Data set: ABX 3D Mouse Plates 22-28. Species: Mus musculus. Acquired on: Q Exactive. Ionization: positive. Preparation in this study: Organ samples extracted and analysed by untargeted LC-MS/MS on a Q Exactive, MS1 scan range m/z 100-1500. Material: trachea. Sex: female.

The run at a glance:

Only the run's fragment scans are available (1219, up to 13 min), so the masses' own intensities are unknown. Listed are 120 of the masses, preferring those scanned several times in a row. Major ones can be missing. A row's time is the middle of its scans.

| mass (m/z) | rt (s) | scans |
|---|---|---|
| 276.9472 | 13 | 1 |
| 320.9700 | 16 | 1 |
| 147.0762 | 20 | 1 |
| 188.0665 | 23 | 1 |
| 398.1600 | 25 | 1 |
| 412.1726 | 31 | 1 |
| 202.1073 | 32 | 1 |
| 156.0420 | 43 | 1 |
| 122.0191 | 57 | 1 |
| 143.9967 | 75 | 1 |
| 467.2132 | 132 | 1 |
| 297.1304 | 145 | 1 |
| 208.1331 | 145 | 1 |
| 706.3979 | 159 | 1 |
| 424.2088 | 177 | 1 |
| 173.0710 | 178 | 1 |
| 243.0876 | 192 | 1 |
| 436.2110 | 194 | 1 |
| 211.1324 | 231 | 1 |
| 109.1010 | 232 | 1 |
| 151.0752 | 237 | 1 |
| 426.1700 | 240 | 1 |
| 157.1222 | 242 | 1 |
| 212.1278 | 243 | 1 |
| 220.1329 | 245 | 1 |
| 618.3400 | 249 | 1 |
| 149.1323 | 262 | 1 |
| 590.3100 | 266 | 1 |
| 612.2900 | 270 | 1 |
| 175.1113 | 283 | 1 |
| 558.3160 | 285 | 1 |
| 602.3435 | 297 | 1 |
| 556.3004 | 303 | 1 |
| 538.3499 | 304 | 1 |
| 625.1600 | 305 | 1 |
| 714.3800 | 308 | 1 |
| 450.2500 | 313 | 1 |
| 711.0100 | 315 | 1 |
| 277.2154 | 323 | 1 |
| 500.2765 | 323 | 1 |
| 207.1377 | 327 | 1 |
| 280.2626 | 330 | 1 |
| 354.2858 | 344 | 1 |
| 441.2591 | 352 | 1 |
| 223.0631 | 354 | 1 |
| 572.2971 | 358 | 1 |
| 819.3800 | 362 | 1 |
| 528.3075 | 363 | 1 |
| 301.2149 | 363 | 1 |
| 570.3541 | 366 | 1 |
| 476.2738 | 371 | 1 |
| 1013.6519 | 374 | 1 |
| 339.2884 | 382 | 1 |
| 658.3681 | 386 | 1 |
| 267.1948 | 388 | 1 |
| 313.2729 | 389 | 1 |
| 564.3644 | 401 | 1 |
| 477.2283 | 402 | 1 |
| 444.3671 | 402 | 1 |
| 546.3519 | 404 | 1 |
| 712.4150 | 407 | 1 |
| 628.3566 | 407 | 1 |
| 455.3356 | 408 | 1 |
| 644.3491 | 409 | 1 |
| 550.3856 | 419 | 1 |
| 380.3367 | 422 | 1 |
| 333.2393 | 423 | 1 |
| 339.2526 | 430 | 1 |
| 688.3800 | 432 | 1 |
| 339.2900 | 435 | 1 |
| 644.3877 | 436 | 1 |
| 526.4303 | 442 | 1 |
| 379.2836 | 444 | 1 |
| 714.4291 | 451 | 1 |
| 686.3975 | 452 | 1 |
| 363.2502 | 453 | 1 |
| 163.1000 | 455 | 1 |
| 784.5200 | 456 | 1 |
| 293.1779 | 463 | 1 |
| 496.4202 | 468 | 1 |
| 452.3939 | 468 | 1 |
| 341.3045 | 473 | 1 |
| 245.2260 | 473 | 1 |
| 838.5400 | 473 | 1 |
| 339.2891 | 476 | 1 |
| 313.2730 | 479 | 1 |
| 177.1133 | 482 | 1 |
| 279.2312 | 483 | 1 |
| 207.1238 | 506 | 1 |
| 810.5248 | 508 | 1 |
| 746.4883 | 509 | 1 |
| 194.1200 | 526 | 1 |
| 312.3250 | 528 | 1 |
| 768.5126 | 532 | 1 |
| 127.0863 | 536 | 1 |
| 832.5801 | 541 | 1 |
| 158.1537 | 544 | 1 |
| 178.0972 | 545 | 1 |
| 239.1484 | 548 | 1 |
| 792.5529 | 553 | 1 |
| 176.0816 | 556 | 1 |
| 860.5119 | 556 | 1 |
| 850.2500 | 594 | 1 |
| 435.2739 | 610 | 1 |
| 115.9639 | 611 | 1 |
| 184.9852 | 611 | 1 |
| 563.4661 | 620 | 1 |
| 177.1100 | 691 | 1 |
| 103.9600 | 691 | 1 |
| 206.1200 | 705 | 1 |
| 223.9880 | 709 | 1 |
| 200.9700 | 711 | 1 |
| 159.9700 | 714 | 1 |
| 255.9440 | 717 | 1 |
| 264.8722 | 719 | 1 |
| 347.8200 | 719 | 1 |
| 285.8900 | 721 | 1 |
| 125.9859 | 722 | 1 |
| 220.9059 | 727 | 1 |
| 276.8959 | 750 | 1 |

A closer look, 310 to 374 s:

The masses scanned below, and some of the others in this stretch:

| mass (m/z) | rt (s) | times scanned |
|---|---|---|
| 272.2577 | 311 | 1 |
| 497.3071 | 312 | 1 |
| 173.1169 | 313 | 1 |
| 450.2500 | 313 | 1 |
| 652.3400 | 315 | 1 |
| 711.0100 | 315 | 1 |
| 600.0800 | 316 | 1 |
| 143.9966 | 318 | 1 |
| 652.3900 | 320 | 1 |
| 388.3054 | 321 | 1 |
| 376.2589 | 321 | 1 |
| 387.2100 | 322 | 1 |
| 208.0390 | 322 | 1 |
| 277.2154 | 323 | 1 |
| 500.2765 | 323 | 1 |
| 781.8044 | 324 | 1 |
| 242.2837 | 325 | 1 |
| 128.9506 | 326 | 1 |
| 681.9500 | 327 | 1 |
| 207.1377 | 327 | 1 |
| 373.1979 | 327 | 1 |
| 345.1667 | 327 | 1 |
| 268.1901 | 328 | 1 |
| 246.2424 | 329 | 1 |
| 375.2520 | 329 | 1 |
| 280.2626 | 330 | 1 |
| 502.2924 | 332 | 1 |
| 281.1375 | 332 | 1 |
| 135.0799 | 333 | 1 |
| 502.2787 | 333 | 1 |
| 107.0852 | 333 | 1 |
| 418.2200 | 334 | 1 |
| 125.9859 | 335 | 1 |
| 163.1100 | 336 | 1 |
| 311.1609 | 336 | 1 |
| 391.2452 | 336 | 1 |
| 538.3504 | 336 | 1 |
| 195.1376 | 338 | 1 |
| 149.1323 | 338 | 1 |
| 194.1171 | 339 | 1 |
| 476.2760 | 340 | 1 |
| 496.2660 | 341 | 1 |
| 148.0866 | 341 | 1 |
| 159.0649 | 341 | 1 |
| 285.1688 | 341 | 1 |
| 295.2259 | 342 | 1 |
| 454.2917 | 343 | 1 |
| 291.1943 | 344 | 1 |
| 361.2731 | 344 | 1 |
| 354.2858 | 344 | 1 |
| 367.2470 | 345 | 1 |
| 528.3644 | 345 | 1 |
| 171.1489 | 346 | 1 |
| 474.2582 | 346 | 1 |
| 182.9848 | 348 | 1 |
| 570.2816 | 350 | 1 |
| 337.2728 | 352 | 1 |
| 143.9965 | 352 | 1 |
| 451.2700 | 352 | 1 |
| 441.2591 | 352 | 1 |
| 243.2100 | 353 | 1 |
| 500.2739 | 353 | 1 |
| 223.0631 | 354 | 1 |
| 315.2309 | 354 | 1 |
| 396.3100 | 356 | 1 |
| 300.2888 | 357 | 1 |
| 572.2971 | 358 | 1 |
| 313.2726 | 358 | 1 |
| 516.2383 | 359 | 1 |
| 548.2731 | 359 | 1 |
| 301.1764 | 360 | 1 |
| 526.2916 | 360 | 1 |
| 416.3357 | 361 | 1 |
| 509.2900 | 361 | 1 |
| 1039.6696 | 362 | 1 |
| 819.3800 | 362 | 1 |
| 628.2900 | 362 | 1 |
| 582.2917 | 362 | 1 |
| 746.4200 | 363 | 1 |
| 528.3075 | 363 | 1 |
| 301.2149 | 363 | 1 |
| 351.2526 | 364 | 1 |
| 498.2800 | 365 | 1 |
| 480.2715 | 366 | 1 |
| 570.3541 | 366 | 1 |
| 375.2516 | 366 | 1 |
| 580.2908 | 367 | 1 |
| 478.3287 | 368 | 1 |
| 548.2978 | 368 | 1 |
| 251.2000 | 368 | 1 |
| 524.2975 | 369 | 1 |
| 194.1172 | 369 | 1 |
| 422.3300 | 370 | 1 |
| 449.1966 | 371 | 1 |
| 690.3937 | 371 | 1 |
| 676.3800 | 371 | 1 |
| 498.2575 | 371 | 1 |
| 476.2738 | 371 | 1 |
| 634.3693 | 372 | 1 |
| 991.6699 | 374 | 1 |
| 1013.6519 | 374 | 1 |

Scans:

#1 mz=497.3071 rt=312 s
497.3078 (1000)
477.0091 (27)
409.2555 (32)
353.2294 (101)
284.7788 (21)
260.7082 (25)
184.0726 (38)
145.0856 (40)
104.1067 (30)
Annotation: Fragments with one fitting formula: 145.0856 C7H13O3+, 104.1067 C5H14NO+. Often a marker: 104.1067 (choline); isomers are possible.

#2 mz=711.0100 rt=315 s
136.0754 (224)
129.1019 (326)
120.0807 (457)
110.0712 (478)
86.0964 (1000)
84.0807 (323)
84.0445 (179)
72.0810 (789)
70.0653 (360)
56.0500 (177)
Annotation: Fragments with one fitting formula: 136.0754 C8H10NO+, 129.1019 C6H13N2O+, 120.0807 C8H10N+, 110.0712 C5H8N3+, 86.0964 C5H12N+, 84.0807 C5H10N+, 84.0445 C4H6NO+, 72.0810 C4H10N+, 70.0653 C4H8N+, 56.0500 C3H6N+. Often a marker: 136.0754 (tyrosine immonium), 120.0807 (phenylalanine immonium), 110.0712 (histidine immonium); isomers are possible.

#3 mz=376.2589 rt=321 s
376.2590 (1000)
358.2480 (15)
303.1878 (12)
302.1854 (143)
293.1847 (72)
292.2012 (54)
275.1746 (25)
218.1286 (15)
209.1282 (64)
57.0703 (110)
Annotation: Likely CC(C)(C)C(=O)Nc1cc(NC(=O)C(C)(C)C)cc(NC(=O)C(C)(C)C)c1 (C21H33N3O3, [M+H]+). Likely class: Benzene and substituted derivatives.
Chance of each structure for C21H33N3O3 [M+H]+:
  0.76 CC(C)(C)C(=O)Nc1cc(NC(=O)C(C)(C)C)cc(NC(=O)C(C)(C)C)c1
  0.24 other
Annotated peaks:
  57.0703 C4H9+
  209.1282 C11H17N2O2+
  218.1286 C12H16N3O+
  275.1746 C16H23N2O2+
  292.2012 C16H26N3O2+
  293.1847 C16H25N2O3+
  302.1854 C17H24N3O2+
  358.2480 C21H32N3O2+
  376.2590 precursor

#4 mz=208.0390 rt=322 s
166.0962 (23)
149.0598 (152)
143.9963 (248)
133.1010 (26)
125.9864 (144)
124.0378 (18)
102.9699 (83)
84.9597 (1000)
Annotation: Reads as inorganic or metal-containing ion.

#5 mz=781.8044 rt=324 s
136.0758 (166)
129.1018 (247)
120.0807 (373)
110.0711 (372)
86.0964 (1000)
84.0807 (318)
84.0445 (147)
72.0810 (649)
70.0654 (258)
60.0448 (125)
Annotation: Fragments with one fitting formula: 136.0758 C8H10NO+, 120.0807 C8H10N+, 110.0711 C5H8N3+, 86.0964 C5H12N+, 84.0807 C5H10N+, 84.0445 C4H6NO+, 72.0810 C4H10N+, 70.0654 C4H8N+, 60.0448 C2H6NO+. Often a marker: 136.0758 (tyrosine immonium), 120.0807 (phenylalanine immonium), 110.0711 (histidine immonium); isomers are possible.

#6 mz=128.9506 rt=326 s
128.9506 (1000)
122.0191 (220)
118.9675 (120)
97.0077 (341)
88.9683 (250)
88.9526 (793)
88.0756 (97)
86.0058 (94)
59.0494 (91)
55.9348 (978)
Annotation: Reads as inorganic or metal-containing ion.

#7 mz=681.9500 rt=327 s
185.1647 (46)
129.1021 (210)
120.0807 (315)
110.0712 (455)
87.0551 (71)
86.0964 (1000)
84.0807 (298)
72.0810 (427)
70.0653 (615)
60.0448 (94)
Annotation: Fragments with one fitting formula: 129.1021 C6H13N2O+, 120.0807 C8H10N+, 110.0712 C5H8N3+, 87.0551 C3H7N2O+, 86.0964 C5H12N+, 84.0807 C5H10N+, 72.0810 C4H10N+, 70.0653 C4H8N+, 60.0448 C2H6NO+. Often a marker: 120.0807 (phenylalanine immonium), 110.0712 (histidine immonium), 84.0807 (lysine or pipecolate immonium); isomers are possible.

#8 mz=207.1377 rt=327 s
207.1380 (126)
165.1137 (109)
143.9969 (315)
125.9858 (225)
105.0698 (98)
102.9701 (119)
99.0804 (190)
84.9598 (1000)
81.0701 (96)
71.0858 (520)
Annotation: Best ion formula, uncertain: C13H19O2+. This scan alone may not settle the call. Some main peaks are unassigned, so the spectrum may be mixed.

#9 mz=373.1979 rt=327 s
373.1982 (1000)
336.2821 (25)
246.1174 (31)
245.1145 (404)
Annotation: Ion formula C20H30NaO5+; adduct and structure open.
Chance of each structure for C20H30O5 [M+Na]+:
  0.12 O=C1OC(CO)(COC(=O)C2CCCCC2)CC1=CC1CCCCC1
  0.88 other
Annotated peaks:
  245.1145 C13H18NaO3+
  373.1982 precursor

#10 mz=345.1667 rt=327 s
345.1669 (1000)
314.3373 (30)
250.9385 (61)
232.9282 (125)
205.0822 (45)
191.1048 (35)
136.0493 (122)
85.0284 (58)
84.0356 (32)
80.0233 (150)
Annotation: C18H26NaO5+; most likely C18H26O5 as [M+Na]+. No structure assigned.
Annotated peaks:
  85.0284 C4H5O2+
  191.1048 C10H16NaO2+
  345.1669 precursor

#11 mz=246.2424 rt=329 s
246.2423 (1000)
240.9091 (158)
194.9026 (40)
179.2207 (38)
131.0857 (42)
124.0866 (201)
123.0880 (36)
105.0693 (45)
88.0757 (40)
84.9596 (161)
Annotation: Best ion formula, uncertain: C14H32NO2+.

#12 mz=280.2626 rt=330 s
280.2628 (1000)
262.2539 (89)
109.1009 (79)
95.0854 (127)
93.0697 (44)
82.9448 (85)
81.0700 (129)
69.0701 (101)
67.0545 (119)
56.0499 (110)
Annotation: A weak lead: SPB 18:2;O2, C18H35NO2, [M+H-H2O]+.
Annotated peaks:
  56.0499 C3H6N+
  67.0545 C5H7+
  69.0701 C5H9+
  81.0700 C6H9+
  93.0697 C7H9+
  95.0854 C7H11+
  109.1009 C8H13+
  280.2628 precursor

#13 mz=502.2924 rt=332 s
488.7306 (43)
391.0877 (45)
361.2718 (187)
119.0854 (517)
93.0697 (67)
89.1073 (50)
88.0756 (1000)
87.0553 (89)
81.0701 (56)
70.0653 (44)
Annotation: Fragments with one fitting formula: 119.0854 C9H11+, 93.0697 C7H9+, 88.0756 C4H10NO+, 87.0553 C3H7N2O+, 81.0701 C6H9+.

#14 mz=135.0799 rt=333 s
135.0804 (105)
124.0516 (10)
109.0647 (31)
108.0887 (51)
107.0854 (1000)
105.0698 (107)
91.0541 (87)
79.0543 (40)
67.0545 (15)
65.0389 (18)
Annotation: C9H11O+; most likely C9H10O as [M+H]+. No structure assigned. Likely class: Benzene and substituted derivatives.
Chance of each structure for C9H10O [M+H]+:
  0.15 3,4-Dimethylbenzaldehyde, Cc1ccc(C=O)cc1C
  0.07 2,4-Dimethylbenzaldehyde, Cc1ccc(C=O)c(C)c1
  0.04 3,5-Dimethylbenzaldehyde, Cc1cc(C)cc(C=O)c1
  0.74 other
Annotated peaks:
  79.0543 C6H7+
  91.0541 C7H7+
  105.0698 C8H9+
  107.0854 C8H11+
  135.0804 precursor

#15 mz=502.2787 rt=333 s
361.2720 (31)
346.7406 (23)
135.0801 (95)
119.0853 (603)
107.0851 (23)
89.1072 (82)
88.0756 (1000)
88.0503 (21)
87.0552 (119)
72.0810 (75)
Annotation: Fragments with one fitting formula: 135.0801 C9H11O+, 119.0853 C9H11+, 89.1072 C4H13N2+, 88.0756 C4H10NO+, 87.0552 C3H7N2O+, 72.0810 C4H10N+.

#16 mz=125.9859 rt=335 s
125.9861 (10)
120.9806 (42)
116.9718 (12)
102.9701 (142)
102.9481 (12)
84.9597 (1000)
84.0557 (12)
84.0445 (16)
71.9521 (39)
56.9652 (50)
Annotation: Probably not a sample metabolite as such: calcium adduct ion, CaC3H4NO2+.

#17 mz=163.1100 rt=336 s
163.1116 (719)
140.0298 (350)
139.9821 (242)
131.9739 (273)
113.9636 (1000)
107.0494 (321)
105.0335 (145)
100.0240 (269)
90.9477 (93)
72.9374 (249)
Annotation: Best ion formula, uncertain: C11H15O+.

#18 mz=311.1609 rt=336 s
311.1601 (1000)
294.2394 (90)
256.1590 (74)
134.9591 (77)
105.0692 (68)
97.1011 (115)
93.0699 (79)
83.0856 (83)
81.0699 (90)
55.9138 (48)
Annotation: Best ion formula, uncertain: C18H24NaO3+. This ion alone may not settle the call.
Annotated peaks:
  81.0699 C6H9+
  83.0856 C6H11+
  93.0699 C7H9+
  97.1011 C7H13+
  105.0692 C8H9+
  311.1601 precursor

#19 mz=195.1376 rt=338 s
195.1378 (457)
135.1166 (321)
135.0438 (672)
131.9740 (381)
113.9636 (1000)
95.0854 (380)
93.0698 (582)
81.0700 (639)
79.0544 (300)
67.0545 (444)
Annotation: Ion formula C12H19O2+; adduct and structure open.
Annotated peaks:
  67.0545 C5H7+
  79.0544 C6H7+
  81.0700 C6H9+
  93.0698 C7H9+
  95.0854 C7H11+
  135.1166 C10H15+
  195.1378 precursor

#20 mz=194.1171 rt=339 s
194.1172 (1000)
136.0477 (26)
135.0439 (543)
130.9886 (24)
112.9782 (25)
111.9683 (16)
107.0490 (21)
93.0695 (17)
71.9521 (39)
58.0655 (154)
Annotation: Tentatively (4-carboxyphenyl)methyl-trimethylazanium, C[N+](C)(C)Cc1ccc(C(=O)O)cc1 (C11H16NO2, [M]+).
Chance of each structure for C11H16NO2 [M]+:
  0.56 (4-carboxyphenyl)methyl-trimethylazanium, C[N+](C)(C)Cc1ccc(C(=O)O)cc1
  0.06 (3-carboxyphenyl)methyl-trimethylazanium, C[N+](C)(C)Cc1cccc(C(=O)O)c1
  0.38 other
Annotated peaks:
  58.0655 C3H8N+
  135.0439 C8H7O2+
  194.1172 precursor

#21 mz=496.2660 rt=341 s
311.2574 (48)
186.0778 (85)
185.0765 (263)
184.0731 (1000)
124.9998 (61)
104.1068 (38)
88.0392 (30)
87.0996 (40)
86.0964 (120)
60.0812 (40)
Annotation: A weak lead: LPS 16:1, C22H42NO9P, [M+H]+.
Annotated peaks:
  86.0964 C5H12N+
  124.9998 C2H6O4P+
  184.0731 C5H15NO4P+
  311.2574 C19H35O3+

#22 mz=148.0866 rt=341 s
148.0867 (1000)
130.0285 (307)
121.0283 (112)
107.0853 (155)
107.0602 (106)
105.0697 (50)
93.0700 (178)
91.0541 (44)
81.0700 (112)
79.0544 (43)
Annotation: Ion formula C8H10N3+; adduct and structure open.

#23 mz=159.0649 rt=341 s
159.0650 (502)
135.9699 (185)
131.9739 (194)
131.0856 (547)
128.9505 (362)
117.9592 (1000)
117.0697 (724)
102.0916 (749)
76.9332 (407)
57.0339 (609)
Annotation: Best ion formula, uncertain: C7H11O4+. This scan alone may not settle the call.

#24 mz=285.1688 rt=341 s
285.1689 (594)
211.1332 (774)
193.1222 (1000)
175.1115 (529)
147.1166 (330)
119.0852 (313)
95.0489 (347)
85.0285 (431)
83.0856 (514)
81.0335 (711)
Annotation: C15H25O5+; most likely C15H24O5 as [M+H]+. No structure assigned. Likely class: Fatty Acyls.
Chance of each structure for C15H24O5 [M+H]+:
  0.11 O=C(CCCCCCCc1ccco1)OCC(O)CO (in silico)
  0.10 CCC=CCC1C(=O)CCC1CC(=O)OCC(O)CO
  0.79 other
Annotated peaks:
  81.0335 C5H5O+
  83.0856 C6H11+
  85.0285 C4H5O2+
  95.0489 C6H7O+
  119.0852 C9H11+
  147.1166 C11H15+
  175.1115 C12H15O+
  193.1222 C12H17O2+
  211.1332 C12H19O3+
  285.1689 precursor

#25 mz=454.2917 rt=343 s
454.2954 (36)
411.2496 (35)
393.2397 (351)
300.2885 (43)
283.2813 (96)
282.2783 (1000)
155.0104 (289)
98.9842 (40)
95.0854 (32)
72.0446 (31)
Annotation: Likely the lipid LPE 16:0 (C21H44NO7P, [M+H]+).
Annotated peaks:
  98.9842 H4O4P+
  155.0104 C3H8O5P+
  282.2783 C18H36NO+
  300.2885 C18H38NO2+
  393.2397 C19H38O6P+
  454.2954 precursor

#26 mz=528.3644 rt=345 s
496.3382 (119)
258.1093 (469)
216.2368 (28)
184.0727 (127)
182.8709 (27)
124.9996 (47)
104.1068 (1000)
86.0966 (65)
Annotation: Losses from the precursor: CH4O to 496.3382. Fragments with one fitting formula: 104.1068 C5H14NO+, 86.0966 C5H12N+. Often a marker: 104.1068 (choline); isomers are possible. Candidate ion formulas, none certain: C25H55NO8P+, score 0.42.

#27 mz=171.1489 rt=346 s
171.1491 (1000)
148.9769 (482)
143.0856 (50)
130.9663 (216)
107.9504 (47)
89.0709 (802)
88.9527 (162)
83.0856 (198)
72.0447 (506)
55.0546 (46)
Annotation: Tentatively 3-Cyclohexyl-1,1-dimethylurea, CN(C)C(=O)NC1CCCCC1 (C9H18N2O, [M+H]+).
Chance of each structure for C9H18N2O [M+H]+:
  0.58 3-Cyclohexyl-1,1-dimethylurea, CN(C)C(=O)NC1CCCCC1
  0.42 other
Annotated peaks:
  55.0546 C4H7+
  72.0447 C3H6NO+
  83.0856 C6H11+
  89.0709 C3H9N2O+
  171.1491 precursor

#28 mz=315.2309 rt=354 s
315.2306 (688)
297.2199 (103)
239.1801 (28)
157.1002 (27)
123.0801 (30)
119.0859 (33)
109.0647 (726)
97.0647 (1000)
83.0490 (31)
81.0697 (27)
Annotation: Putatively progesterone (C21H30O2, [M+H]+): CC(=O)C1CCC2C3CCC4=CC(=O)CCC4(C)C3CCC12C The isomer CC(=O)C1CCC2C3CC=C4CC(=O)CCC4(C)C3CCC12C fits about as well. Compound class: Steroids and steroid derivatives.
Annotated peaks:
  81.0697 C6H9+
  83.0490 C5H7O+
  97.0647 C6H9O+
  109.0647 C7H9O+
  119.0859 C9H11+
  123.0801 C8H11O+
  157.1002 C12H13+
  239.1801 C18H23+
  297.2199 C21H29O+
  315.2306 precursor

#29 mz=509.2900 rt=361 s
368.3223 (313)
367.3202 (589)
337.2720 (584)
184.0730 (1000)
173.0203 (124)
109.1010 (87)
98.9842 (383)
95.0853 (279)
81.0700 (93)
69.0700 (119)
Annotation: Fragments with one fitting formula: 109.1010 C8H13+, 95.0853 C7H11+, 81.0700 C6H9+, 69.0700 C5H9+.

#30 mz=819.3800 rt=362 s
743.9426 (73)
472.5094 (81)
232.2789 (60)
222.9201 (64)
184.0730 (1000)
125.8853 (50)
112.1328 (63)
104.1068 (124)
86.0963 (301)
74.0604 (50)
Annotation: Fragments with one fitting formula: 104.1068 C5H14NO+, 86.0963 C5H12N+.

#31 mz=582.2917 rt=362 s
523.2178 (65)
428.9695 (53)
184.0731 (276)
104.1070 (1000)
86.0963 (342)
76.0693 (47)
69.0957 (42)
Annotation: A weak lead: LPC 20:4, C28H50NO7P, [M+K]+. This scan alone may not settle the call.
Annotated peaks:
  86.0963 C5H12N+
  104.1070 C5H14NO+

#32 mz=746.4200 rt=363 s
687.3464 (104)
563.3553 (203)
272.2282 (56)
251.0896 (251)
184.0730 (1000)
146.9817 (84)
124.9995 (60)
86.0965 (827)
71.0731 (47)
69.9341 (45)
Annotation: Losses from the precursor: C3H9N to 687.3464. Fragments with one fitting formula: 86.0965 C5H12N+. Candidate ion formulas, none certain: C35H66NNaO12P+, score 0.35.

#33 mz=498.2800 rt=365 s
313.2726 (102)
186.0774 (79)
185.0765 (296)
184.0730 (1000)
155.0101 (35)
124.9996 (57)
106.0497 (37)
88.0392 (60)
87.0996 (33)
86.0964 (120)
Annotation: A weak lead: LPS 16:0, C22H44NO9P, [M+H]+.
Annotated peaks:
  86.0964 C5H12N+
  88.0392 C3H6NO2+
  124.9996 C2H6O4P+
  184.0730 C5H15NO4P+
  313.2726 C19H37O3+

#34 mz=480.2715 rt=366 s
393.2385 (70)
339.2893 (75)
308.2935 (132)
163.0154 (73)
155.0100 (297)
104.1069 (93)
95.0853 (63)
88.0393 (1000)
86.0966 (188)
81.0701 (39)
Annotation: Best ion formula, uncertain: C22H43NO8P+.
Annotated peaks:
  86.0966 C5H12N+
  88.0393 C3H6NO2+
  95.0853 C7H11+
  104.1069 C5H14NO+
  155.0100 C3H8O5P+
  163.0154 C5H8O4P+
  308.2935 C20H38NO+
  339.2893 C21H39O3+
  393.2385 C19H38O6P+

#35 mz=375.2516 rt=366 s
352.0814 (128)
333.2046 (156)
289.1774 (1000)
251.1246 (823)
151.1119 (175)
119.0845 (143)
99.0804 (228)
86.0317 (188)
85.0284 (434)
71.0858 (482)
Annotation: Ion formula C23H35O4+; adduct and structure open. This scan alone may not settle the call.

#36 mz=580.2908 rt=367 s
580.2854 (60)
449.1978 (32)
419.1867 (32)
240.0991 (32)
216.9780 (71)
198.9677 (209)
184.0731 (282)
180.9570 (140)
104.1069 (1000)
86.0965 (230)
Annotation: Fragments with one fitting formula: 104.1069 C5H14NO+, 86.0965 C5H12N+. Often a marker: 104.1069 (choline); isomers are possible. Candidate ion formulas, none certain: C28H47NNaO8S+, score 0.30.

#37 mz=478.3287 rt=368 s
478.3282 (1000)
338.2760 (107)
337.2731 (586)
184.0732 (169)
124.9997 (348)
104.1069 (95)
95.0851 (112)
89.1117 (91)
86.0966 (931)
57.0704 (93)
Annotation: Likely the lipid LPC 16:0 (C24H50NO7P, [M+H-H2O]+).
Annotated peaks:
  57.0704 C4H9+
  86.0966 C5H12N+
  95.0851 C7H11+
  104.1069 C5H14NO+
  124.9997 C2H6O4P+
  184.0732 C5H15NO4P+
  337.2731 C21H37O3+
  478.3282 precursor

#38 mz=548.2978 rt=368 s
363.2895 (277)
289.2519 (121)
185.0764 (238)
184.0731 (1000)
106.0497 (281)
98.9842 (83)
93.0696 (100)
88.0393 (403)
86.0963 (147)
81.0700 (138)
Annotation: A weak lead: LPS 20:3, C26H46NO9P, [M+H]+.
Annotated peaks:
  81.0700 C6H9+
  86.0963 C5H12N+
  88.0393 C3H6NO2+
  93.0696 C7H9+
  98.9842 H4O4P+
  106.0497 C3H8NO3+
  184.0731 C5H15NO4P+
  289.2519 C20H33O+
  363.2895 C23H39O3+

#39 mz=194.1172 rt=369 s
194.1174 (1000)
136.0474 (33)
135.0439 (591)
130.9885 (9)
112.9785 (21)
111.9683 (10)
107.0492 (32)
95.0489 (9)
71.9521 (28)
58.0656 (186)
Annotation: Tentatively (4-carboxyphenyl)methyl-trimethylazanium, C[N+](C)(C)Cc1ccc(C(=O)O)cc1 (C11H16NO2, [M]+).
Chance of each structure for C11H16NO2 [M]+:
  0.57 (4-carboxyphenyl)methyl-trimethylazanium, C[N+](C)(C)Cc1ccc(C(=O)O)cc1
  0.06 (3-carboxyphenyl)methyl-trimethylazanium, C[N+](C)(C)Cc1cccc(C(=O)O)c1
  0.37 other
Annotated peaks:
  58.0656 C3H8N+
  107.0492 C7H7O+
  135.0439 C8H7O2+
  194.1174 precursor

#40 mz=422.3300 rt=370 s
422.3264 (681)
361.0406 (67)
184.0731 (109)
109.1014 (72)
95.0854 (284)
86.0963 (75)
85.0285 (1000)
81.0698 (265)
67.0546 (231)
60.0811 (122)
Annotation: Fragments with one fitting formula: 109.1014 C8H13+, 95.0854 C7H11+, 86.0963 C5H12N+, 85.0285 C4H5O2+, 81.0698 C6H9+, 67.0546 C5H7+, 60.0811 C3H10N+. Often a marker: 85.0285 (the acylcarnitine marker); isomers are possible. Candidate ion formulas, none certain: C22H48NO4S+, score 0.09.

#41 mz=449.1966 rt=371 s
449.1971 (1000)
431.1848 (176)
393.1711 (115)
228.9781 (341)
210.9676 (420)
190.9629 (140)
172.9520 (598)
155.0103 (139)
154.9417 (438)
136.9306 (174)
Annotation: Unknown.

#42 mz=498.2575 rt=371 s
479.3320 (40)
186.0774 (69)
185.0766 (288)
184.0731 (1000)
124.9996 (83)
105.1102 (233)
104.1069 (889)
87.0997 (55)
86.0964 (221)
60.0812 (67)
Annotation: Fragments with one fitting formula: 104.1069 C5H14NO+, 86.0964 C5H12N+, 60.0812 C3H10N+. Often a marker: 104.1069 (choline); isomers are possible.

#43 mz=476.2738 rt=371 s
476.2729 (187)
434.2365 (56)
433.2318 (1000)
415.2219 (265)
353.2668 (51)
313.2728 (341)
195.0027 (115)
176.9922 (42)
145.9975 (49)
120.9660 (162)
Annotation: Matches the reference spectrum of LPE 16:0: C21H44NO7P, ion [M+Na]+. Branching and the place of the chain on the backbone are not determined. Class: lysophosphatidylethanolamine.
Annotated peaks:
  145.9975 C2H6NNaO3P+
  176.9922 C3H7NaO5P+
  195.0027 C3H9NaO6P+
  313.2728 C19H37O3+
  353.2668 C19H38NaO4+
  415.2219 C19H37NaO6P+
  433.2318 C19H39NaO7P+
  476.2729 precursor

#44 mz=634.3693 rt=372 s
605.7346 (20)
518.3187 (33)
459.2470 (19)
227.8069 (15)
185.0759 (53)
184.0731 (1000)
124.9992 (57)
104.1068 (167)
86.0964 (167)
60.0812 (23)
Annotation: C31H57NO10P+; most likely C31H56NO10P as [M+H]+. No structure assigned. Likely class: Glycerophospholipids.
Annotated peaks:
  86.0964 C5H12N+
  104.1068 C5H14NO+
  124.9992 C2H6O4P+
  184.0731 C5H15NO4P+

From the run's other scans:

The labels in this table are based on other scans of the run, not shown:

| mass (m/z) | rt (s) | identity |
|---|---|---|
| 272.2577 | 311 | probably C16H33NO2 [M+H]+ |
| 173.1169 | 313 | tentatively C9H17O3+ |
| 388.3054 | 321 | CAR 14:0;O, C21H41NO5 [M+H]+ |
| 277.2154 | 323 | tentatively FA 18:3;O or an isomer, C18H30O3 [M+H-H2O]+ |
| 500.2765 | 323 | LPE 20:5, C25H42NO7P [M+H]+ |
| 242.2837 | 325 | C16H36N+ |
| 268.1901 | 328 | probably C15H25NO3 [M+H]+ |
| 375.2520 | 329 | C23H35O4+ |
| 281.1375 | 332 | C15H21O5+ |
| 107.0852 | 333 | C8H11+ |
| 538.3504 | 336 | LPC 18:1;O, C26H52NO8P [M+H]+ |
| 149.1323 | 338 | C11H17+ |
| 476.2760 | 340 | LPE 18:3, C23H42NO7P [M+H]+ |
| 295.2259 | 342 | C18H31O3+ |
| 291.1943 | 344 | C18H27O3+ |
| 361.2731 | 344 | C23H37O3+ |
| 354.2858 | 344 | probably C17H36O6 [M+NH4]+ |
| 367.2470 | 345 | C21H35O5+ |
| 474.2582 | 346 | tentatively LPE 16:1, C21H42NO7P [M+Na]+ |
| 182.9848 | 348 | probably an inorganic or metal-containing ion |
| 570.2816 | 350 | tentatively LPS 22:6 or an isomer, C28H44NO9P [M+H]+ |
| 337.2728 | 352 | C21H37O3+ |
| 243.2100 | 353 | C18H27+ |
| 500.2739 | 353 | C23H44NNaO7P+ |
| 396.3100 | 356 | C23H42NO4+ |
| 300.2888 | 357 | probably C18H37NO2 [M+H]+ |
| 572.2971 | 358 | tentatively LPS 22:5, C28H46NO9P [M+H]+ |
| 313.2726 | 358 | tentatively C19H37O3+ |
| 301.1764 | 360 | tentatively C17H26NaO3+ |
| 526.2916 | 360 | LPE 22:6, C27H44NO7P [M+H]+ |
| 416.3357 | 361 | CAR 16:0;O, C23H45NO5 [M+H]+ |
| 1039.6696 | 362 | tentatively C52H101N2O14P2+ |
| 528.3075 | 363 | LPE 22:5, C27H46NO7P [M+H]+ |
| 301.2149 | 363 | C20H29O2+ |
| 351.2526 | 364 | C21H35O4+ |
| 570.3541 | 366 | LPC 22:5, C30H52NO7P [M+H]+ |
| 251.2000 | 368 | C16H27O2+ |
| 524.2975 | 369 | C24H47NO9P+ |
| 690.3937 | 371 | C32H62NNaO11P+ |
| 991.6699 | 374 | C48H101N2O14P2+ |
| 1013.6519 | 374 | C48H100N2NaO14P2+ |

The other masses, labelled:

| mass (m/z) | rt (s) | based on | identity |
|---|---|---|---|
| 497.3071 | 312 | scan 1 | unknown |
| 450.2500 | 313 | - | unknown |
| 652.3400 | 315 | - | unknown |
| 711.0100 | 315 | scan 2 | unknown |
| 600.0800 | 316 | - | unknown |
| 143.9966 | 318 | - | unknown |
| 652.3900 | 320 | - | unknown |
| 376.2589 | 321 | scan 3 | likely CC(C)(C)C(=O)Nc1cc(NC(=O)C(C)(C)C)cc(NC(=O)C(C)(C)C)c1, C21H33N3O3 [M+H]+, usually a lab contaminant |
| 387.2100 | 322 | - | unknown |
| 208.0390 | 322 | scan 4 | probably an inorganic or metal-containing ion |
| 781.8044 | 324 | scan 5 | unknown |
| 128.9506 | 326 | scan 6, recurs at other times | probably an inorganic or metal-containing ion (perhaps background, or a peak's tail) |
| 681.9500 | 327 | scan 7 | unknown |
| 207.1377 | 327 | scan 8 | tentatively C13H19O2+ (the spectrum may be mixed) |
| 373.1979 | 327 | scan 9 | C20H30NaO5+ |
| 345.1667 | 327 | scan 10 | probably C18H26O5 [M+Na]+ |
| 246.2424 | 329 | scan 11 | tentatively C14H32NO2+ |
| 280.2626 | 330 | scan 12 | tentatively SPB 18:2;O2, C18H35NO2 [M+H-H2O]+ |
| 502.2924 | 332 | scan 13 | unknown |
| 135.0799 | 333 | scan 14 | probably C9H10O [M+H]+ |
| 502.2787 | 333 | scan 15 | unknown |
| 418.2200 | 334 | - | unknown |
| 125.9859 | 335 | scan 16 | probably a calcium adduct ion |
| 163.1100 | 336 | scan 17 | tentatively C11H15O+ |
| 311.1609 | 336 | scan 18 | tentatively C18H24NaO3+ |
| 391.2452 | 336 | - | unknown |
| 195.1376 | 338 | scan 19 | C12H19O2+ |
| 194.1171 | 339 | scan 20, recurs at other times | tentatively (4-carboxyphenyl)methyl-trimethylazanium, C11H16NO2 [M]+, usually a lab contaminant (perhaps background, or a peak's tail) |
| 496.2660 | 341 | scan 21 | tentatively LPS 16:1, C22H42NO9P [M+H]+ |
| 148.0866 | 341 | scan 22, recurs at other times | probably C8H10N3+ (perhaps background, or a peak's tail) |
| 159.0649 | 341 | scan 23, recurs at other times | tentatively C7H11O4+ (perhaps background, or a peak's tail) |
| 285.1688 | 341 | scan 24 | probably C15H24O5 [M+H]+ |
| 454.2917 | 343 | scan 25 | likely LPE 16:0, C21H44NO7P [M+H]+ |
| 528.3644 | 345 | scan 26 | unknown |
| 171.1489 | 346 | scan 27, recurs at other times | tentatively 3-Cyclohexyl-1,1-dimethylurea, C9H18N2O [M+H]+ (perhaps background, or a peak's tail) |
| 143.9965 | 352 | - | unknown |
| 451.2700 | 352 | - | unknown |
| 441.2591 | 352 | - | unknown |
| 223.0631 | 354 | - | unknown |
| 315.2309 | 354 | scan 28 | putatively progesterone or an isomer, C21H30O2 [M+H]+ |
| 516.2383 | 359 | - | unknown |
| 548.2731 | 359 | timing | probably [M+Na]+ of the molecule that gives 526.2916 (LPE 22:6) |
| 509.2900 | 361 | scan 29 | unknown |
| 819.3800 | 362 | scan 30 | unknown |
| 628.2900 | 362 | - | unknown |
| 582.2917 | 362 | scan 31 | tentatively LPC 20:4, C28H50NO7P [M+K]+ |
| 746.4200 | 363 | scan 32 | unknown |
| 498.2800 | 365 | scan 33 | tentatively LPS 16:0, C22H44NO9P [M+H]+ |
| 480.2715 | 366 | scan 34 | tentatively C22H43NO8P+ |
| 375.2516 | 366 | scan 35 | probably C23H35O4+ |
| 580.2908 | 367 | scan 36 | unknown |
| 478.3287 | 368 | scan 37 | likely LPC 16:0, C24H50NO7P [M+H-H2O]+ |
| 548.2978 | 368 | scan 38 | tentatively LPS 20:3, C26H46NO9P [M+H]+ |
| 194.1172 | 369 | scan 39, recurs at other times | tentatively (4-carboxyphenyl)methyl-trimethylazanium, C11H16NO2 [M]+, usually a lab contaminant (perhaps background, or a peak's tail) |
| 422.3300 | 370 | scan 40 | unknown |
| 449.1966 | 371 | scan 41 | unknown |
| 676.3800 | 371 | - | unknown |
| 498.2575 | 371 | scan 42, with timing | probably [M+2Na-H]+ of the molecule that gives 476.2738 (putatively LPE 16:0) |
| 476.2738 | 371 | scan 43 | putatively LPE 16:0, C21H44NO7P [M+Na]+ |
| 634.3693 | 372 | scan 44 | probably C31H56NO10P [M+H]+ |

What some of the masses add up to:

- At 360 s, 2 masses probably come from one molecule, LPE 22:6 (C27H44NO7P): 526.2916 [M+H]+ and 548.2731 [M+Na]+.
- At 371 s, 2 masses probably come from one molecule, putatively LPE 16:0 (C21H44NO7P): 476.2738 [M+Na]+ and 498.2575 [M+2Na-H]+.